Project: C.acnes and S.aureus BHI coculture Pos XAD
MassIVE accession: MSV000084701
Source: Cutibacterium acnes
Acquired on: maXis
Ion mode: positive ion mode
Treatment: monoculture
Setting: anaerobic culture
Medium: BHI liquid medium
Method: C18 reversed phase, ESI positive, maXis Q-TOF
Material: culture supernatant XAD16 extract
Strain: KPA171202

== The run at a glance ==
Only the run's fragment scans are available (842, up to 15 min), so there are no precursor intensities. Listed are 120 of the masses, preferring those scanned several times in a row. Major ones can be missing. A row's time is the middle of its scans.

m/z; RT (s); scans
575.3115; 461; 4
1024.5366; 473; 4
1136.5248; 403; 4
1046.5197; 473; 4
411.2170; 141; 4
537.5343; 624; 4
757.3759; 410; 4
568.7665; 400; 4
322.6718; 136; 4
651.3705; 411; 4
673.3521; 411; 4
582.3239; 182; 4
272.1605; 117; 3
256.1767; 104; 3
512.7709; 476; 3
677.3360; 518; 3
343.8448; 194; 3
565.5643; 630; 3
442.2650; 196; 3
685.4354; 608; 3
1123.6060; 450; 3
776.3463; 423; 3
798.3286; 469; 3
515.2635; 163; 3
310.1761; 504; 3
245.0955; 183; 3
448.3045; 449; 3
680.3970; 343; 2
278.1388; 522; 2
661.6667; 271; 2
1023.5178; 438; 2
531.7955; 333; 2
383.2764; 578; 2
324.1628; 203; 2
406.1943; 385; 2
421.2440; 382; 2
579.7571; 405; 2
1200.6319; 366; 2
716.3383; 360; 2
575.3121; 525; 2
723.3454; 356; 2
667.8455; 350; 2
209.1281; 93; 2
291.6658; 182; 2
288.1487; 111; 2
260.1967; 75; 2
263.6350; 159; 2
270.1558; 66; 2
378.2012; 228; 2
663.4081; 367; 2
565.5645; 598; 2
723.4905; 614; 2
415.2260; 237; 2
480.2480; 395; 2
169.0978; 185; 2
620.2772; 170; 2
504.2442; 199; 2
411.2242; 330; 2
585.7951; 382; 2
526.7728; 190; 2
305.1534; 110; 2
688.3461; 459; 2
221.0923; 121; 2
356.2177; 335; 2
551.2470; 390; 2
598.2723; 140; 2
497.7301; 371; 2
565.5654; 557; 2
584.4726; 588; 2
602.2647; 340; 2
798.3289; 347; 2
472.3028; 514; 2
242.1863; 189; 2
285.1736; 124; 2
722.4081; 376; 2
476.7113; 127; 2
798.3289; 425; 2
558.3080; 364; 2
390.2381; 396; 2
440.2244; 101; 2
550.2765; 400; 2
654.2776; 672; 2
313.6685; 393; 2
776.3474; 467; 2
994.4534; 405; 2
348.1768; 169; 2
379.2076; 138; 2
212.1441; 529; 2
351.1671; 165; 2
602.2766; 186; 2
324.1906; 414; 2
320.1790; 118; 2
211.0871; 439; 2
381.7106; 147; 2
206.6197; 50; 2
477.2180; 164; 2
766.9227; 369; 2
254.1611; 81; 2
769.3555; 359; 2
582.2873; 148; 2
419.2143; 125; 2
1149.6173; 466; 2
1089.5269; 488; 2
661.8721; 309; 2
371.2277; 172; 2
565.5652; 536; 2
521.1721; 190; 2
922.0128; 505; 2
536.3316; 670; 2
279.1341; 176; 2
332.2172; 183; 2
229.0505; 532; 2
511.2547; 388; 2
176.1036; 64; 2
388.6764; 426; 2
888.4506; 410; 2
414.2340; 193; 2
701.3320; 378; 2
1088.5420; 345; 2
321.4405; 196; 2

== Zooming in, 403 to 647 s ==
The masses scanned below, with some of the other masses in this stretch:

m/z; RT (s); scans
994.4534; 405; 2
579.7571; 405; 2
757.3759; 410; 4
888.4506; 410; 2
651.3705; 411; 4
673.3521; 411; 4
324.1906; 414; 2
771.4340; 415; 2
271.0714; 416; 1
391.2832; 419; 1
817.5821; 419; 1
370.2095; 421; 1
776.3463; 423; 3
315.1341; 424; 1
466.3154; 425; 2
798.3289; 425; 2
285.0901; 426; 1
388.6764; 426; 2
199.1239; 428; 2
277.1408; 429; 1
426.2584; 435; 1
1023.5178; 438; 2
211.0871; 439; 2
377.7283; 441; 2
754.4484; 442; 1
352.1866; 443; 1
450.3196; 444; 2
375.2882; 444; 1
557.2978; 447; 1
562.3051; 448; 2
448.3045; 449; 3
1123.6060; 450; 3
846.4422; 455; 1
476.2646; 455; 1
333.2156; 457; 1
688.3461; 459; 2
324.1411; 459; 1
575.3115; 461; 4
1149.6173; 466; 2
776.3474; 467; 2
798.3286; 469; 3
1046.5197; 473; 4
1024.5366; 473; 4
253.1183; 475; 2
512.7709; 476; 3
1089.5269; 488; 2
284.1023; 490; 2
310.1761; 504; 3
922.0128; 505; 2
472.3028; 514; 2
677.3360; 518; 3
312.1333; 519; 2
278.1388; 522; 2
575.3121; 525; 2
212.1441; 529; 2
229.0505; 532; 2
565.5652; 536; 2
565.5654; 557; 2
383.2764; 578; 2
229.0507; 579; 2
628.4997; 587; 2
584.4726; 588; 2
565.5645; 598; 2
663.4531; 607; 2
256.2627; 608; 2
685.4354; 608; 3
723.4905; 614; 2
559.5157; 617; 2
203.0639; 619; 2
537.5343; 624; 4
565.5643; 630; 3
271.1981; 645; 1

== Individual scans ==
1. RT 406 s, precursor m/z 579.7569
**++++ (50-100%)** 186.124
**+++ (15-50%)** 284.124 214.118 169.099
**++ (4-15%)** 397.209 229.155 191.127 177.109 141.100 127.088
Small ions: 127.088 C6H11N2O+. Formula: undetermined. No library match.

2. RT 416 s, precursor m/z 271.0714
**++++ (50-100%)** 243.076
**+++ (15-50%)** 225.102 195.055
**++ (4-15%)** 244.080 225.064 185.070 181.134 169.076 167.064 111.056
C14H11N2O4+; most likely C14H10N2O4 as [M+H]+. No structure assigned. Likely class: Harmala alkaloids.
Ranked candidates for C14H10N2O4 [M+H]+: O=C(O)c1cc2c([nH]c3ccccc32)c(C(=O)CO)n1 (in silico) 0.09 | COC(=O)c1cc2c([nH]c3ccccc32)c(C(=O)O)n1 0.06 | 1-methoxycarbonyl-9H-pyrido[3,4-b]indole-3-carboxylic acid, COC(=O)c1nc(C(=O)O)cc2c1[nH]c1ccccc12 0.03 | other 0.82
Fragment ions: 169.076 C11H9N2+ | 185.070 C11H9N2O+ (C3H2O3 lost) | 195.055 C12H7N2O+ (C2H4O3 lost) | 243.076 C13H11N2O3+ (CO lost)

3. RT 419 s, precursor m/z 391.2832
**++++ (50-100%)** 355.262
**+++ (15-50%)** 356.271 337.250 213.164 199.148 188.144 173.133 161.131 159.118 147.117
Ion formula C24H39O4+; adduct and structure open. Likely class: Steroids and steroid derivatives.
Ranked candidates for C24H38O4 [M+H]+: 7alpha-hydroxy-3-oxo-5beta-cholan-24-oate, CC(CCC(=O)O)C1CCC2C3C(O)CC4CC(=O)CCC4(C)C3CCC12C 0.26 | 3beta,6beta-Dihydroxychol-4-en-24-oic Acid, CC(CCC(=O)O)C1CCC2C3CC(O)C4=CC(O)CCC4(C)C3CCC12C 0.05 | 12alpha-hydroxy-3-oxo-5beta-cholan-24-oate, CC(CCC(=O)O)C1CCC2C3CCC4CC(=O)CCC4(C)C3CC(O)C12C 0.04 | 3a,7k-chenodeoxy-cholic-acid, CC(CCC(=O)O)C1CCC2C3C(=O)CC4CC(O)CCC4(C)C3CCC12C 0.03 | other 0.62
Fragment ions: 147.117 C11H15+ | 159.118 C12H15+ | 173.133 C13H17+ | 199.148 C15H19+ | 213.164 C16H21+ | 355.262 C24H35O2+ (2 H2O lost) | 356.271 C24H36O2+•

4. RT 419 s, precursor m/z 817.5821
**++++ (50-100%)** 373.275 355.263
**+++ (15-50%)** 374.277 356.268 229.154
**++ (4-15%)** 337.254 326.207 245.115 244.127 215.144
Ion formula C48H81O10+; adduct and structure open. Likely class: Steroids and steroid derivatives.
Fragment ions: 215.144 C15H19O+ | 337.254 C24H33O+ | 355.263 C24H35O2+ | 373.275 C24H37O3+

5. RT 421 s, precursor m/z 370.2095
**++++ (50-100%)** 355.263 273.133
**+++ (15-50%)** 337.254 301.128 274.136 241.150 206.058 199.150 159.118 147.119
Small ions: 159.118 C12H15+. Formula: undetermined. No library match.

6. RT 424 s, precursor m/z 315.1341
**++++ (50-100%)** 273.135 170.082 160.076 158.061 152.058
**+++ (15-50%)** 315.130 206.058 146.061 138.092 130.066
C17H19N2O4+; most likely C17H18N2O4 as [M+H]+. No structure assigned.
Fragment ions: 130.066 C9H8N+ | 138.092 C8H12NO+ | 146.061 C9H8NO+ | 152.058 C7H8N2O2+• | 158.061 C10H8NO+ | 160.076 C10H10NO+ | 170.082 C8H12NO3+ | 206.058 C11H10O4+• | 273.135 C16H19NO3+•

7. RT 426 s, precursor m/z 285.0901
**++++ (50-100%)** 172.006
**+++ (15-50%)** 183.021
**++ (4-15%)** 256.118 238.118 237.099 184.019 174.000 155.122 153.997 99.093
C12H17N2O4S+; most likely C12H16N2O4S as [M+H]+. No structure assigned.
Ranked candidates for C12H16N2O4S [M+H]+: CC(=O)c1nc(C(=O)NC(CC(C)C)C(=O)O)cs1 (in silico) 0.21 | other 0.79
Fragment ions: 99.093 C5H11N2+ | 153.997 C6H4NO2S+ | 172.006 C6H6NO3S+

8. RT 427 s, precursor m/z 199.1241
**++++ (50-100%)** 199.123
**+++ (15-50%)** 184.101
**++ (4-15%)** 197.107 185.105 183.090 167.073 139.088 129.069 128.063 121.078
Ion formula C13H15N2+; adduct and structure open. A better scan would help confirm this.

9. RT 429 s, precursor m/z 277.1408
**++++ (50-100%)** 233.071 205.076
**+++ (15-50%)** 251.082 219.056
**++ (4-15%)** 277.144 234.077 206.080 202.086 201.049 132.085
Ion formula probably C14H22NaO4+. Another ion of the same compound would help confirm this. Much of the strong signal is not assigned to this ion.

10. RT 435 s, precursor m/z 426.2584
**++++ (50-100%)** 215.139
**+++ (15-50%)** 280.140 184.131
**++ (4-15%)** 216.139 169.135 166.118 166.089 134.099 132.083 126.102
Ion formula probably C21H36N3O6+. A better scan would help confirm this.
Fragment ions: 126.102 C6H12N3+ | 169.135 C9H17N2O+ | 215.139 C10H19N2O3+ | 216.139 C14H18NO+

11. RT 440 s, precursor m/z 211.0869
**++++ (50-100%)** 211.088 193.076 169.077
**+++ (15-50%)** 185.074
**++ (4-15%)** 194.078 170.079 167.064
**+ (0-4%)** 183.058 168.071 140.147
[M+H]+ of C13H10N2O; best candidate, uncertain: 1-acetyl beta carboline, CC(=O)c1nccc2c1[nH]c1ccccc12. A better scan would help confirm this.
Ranked candidates for C13H10N2O [M+H]+: 1-acetyl beta carboline, CC(=O)c1nccc2c1[nH]c1ccccc12 0.69 | 1-(9H-pyrido[3,4-b]indol-4-yl)ethanone, CC(=O)c1cncc2[nH]c3ccccc3c12 0.04 | other 0.27
Fragment ions: 169.077 C11H9N2+ (C2H2O lost) | 193.076 C13H9N2+ (H2O lost) | 211.088 precursor

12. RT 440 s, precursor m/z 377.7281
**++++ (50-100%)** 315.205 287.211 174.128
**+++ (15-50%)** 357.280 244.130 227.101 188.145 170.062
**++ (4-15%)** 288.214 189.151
Formula: undetermined. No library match.

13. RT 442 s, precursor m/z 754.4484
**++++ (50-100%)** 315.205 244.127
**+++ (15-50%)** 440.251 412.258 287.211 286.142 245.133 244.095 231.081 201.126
Formula: undetermined. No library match.

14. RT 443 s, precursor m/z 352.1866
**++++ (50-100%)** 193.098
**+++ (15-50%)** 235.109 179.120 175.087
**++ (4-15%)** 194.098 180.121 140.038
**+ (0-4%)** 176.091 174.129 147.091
Ion formula probably C17H26N3O5+.
Fragment ions: 175.087 C10H11N2O+ | 179.120 C10H15N2O+ | 193.098 C10H13N2O2+ | 235.109 C12H15N2O3+

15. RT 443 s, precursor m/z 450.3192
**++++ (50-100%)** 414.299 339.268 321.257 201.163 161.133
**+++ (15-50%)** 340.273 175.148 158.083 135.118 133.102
[M+H]+ of C26H43NO5; best candidate, uncertain: Glycoursodeoxycholic acid, CC(CCC(=O)NCC(=O)O)C1CCC2C3C(O)CC4CC(O)CCC4(C)C3CCC12C. Likely class: Steroids and steroid derivatives.
Ranked candidates for C26H43NO5 [M+H]+: Glycoursodeoxycholic acid, CC(CCC(=O)NCC(=O)O)C1CCC2C3C(O)CC4CC(O)CCC4(C)C3CCC12C 0.52 | glycodeoxycholic acid, CC(CCC(=O)NCC(=O)O)C1CCC2C3CCC4CC(O)CCC4(C)C3CC(O)C12C 0.03 | other 0.45
Fragment ions: 133.102 C10H13+ | 135.118 C10H15+ | 161.133 C12H17+ | 175.148 C13H19+ | 201.163 C15H21+ | 321.257 C24H33+ | 339.268 C24H35O+ | 414.299 C26H40NO3+ (2 H2O lost)

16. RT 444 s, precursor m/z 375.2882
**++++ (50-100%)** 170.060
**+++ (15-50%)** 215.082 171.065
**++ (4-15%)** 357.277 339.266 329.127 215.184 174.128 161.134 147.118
Ion formula probably C24H39O3+. Much of the strong signal is not assigned to this ion.

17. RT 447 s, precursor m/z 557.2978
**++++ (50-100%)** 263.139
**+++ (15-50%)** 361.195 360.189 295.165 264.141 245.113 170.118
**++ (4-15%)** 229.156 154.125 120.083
C29H41N4O7+; most likely C29H40N4O7 as [M+H]+. No structure assigned. Likely class: Polypeptides.
Fragment ions: 170.118 C9H16NO2+ | 229.156 C11H21N2O3+ | 245.113 C10H17N2O5+ | 263.139 C14H19N2O3+ | 295.165 C15H23N2O4+

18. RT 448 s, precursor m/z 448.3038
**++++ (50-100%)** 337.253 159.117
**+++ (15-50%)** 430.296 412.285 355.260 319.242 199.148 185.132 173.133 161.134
C26H42NO5+; most likely C26H41NO5 as [M+H]+. No structure assigned. Likely class: Steroids and steroid derivatives.
Fragment ions: 159.117 C12H15+ | 161.134 C12H17+ | 173.133 C13H17+ | 185.132 C14H17+ | 199.148 C15H19+ | 319.242 C24H31+ | 337.253 C24H33O+ | 412.285 C26H38NO3+ (2 H2O lost) | 430.296 C26H40NO4+ (H2O lost)

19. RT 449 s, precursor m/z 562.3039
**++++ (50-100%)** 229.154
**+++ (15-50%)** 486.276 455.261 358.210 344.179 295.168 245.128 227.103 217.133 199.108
Formula: undetermined. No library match.

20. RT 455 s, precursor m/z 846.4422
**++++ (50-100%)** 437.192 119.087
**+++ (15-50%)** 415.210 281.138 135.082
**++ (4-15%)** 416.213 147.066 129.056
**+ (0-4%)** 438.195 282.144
Small ions: 135.082 C9H11O+, 119.087 C9H11+. Formula: undetermined. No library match.

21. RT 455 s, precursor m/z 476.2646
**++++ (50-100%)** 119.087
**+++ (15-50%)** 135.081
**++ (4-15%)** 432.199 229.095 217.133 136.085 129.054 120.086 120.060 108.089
Ion formula probably C26H38NO7+. A better scan would help confirm this.
Fragment ions: 119.087 C9H11+ | 135.081 C9H11O+

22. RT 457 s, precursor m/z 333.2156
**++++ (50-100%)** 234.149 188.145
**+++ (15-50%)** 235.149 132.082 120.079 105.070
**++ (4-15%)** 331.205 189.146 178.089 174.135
C19H29N2O3+; most likely C19H28N2O3 as [M+H]+. No structure assigned. A better scan would help confirm this.
Ranked candidates for C19H28N2O3 [M+H]+: CC(C)CC(NC(Cc1ccccc1)C(=O)O)C(=O)N1CCCC1 (in silico) 0.11 | other 0.89
Fragment ions: 105.070 C8H9+ | 188.145 C13H18N+ | 234.149 C14H20NO2+ (C5H9NO lost) | 235.149 C18H19+

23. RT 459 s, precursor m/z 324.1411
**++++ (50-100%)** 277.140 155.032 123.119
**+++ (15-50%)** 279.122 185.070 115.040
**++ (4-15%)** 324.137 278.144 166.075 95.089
Ion formula C14H23NNaO6+; adduct and structure open. A better scan would help confirm this.

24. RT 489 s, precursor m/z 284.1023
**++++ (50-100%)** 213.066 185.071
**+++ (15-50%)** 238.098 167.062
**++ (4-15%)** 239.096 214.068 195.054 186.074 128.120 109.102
C15H14N3O3+; most likely C15H13N3O3 as [M+H]+. No structure assigned.
Ranked candidates for C15H13N3O3 [M+H]+: 2-(9H-pyrido[3,4-b]indole-3-carbonylamino)propanoic acid, CC(NC(=O)c1cc2c(cn1)[nH]c1ccccc12)C(=O)O 0.51 | CC(NC(=O)c1nccc2c1[nH]c1ccccc12)C(=O)O (in silico) 0.08 | other 0.41
Fragment ions: 167.062 C11H7N2+ | 185.071 C11H9N2O+ (C4H5NO2 lost) | 213.066 C12H9N2O2+ (C3H5NO lost) | 238.098 C14H12N3O+ (CH2O2 lost)

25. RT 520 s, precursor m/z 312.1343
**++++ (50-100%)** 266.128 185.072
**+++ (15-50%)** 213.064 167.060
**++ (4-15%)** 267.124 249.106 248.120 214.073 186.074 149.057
C17H18N3O3+; most likely C17H17N3O3 as [M+H]+. No structure assigned.
Ranked candidates for C17H17N3O3 [M+H]+: CC(C)C(NC(=O)c1cc2c(cn1)[nH]c1ccccc12)C(=O)O 0.31 | CC(C)C(NC(=O)c1nccc2c1[nH]c1ccccc12)C(=O)O (in silico) 0.09 | other 0.60
Fragment ions: 167.060 C11H7N2+ | 185.072 C11H9N2O+ | 248.120 C16H14N3+ (CH2O2 + H2O lost) | 266.128 C16H16N3O+ (CH2O2 lost)

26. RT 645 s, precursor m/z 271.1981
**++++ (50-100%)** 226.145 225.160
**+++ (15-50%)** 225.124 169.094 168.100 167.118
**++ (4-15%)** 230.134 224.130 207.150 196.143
Formula: undetermined. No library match.

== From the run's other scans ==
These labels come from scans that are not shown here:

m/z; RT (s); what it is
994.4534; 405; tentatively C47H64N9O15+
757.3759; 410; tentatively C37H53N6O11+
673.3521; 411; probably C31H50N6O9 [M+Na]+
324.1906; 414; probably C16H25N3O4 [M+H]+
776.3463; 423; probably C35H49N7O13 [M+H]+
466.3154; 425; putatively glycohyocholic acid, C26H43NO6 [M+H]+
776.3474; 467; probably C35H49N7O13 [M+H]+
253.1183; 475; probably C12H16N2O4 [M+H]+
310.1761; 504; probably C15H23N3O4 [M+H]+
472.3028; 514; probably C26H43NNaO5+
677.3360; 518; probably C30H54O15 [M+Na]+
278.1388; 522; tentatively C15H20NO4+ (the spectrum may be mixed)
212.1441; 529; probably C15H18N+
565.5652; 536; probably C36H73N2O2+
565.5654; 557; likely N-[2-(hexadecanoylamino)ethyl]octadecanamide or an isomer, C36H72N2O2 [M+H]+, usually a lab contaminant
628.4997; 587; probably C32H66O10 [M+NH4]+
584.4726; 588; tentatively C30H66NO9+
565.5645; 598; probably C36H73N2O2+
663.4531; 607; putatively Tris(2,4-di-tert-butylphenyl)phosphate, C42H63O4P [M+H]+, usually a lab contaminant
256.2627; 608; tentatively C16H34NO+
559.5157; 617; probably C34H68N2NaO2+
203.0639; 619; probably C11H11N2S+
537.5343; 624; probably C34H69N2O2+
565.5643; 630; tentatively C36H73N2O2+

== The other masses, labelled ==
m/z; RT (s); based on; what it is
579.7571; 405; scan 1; not assigned
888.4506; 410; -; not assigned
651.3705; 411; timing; probably [M+H]+ of the molecule that gives 673.3521 (C31H50N6O9)
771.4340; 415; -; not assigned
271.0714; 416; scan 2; probably C14H10N2O4 [M+H]+
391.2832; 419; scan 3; C24H39O4+
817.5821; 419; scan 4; C48H81O10+
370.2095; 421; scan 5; not assigned
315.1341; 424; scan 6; probably C17H18N2O4 [M+H]+
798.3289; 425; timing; probably [M+Na]+ of the molecule that gives 776.3463 (C35H49N7O13)
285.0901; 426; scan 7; probably C12H16N2O4S [M+H]+
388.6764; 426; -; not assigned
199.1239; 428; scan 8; probably C13H15N2+
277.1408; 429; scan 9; tentatively C14H22NaO4+ (the spectrum may be mixed)
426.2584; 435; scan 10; tentatively C21H36N3O6+
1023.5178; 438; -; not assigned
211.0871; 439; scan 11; tentatively 1-acetyl beta carboline, C13H10N2O [M+H]+
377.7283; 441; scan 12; not assigned
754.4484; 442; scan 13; not assigned
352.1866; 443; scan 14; tentatively C17H26N3O5+
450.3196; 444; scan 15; tentatively Glycoursodeoxycholic acid, C26H43NO5 [M+H]+
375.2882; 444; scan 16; tentatively C24H39O3+ (the spectrum may be mixed)
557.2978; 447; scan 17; probably C29H40N4O7 [M+H]+
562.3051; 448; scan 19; not assigned
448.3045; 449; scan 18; probably C26H41NO5 [M+H]+
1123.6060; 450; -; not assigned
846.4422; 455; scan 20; not assigned
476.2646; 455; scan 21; tentatively C26H38NO7+
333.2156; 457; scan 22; probably C19H28N2O3 [M+H]+
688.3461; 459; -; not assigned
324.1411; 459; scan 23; probably C14H23NNaO6+
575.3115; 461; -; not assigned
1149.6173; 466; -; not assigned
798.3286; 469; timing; probably [M+Na]+ of the molecule that gives 776.3474 (C35H49N7O13)
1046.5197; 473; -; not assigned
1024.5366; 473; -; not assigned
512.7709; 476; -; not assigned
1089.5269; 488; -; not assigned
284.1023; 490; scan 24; probably C15H13N3O3 [M+H]+
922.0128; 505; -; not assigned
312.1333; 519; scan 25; probably C17H17N3O3 [M+H]+
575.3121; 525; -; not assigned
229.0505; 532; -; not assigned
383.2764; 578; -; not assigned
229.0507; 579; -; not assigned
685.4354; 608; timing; probably [M+Na]+ of the molecule that gives 663.4531 (putatively Tris(2,4-di-tert-butylphenyl)phosphate), usually a lab contaminant
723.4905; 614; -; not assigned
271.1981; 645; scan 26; not assigned

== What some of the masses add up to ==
- At 411 s, 2 masses probably come from one molecule, C31H50N6O9: 673.3521 [M+Na]+ and 651.3705 [M+H]+.
- At 423 s, 2 masses probably come from one molecule, C35H49N7O13: 776.3463 [M+H]+ and 798.3289 [M+Na]+.
- At 467 s, 2 masses probably come from one molecule, C35H49N7O13: 776.3474 [M+H]+ and 798.3286 [M+Na]+.
- At 607 s, 2 masses probably come from one molecule, putatively Tris(2,4-di-tert-butylphenyl)phosphate (C42H63O4P), usually a lab contaminant: 663.4531 [M+H]+ and 685.4354 [M+Na]+.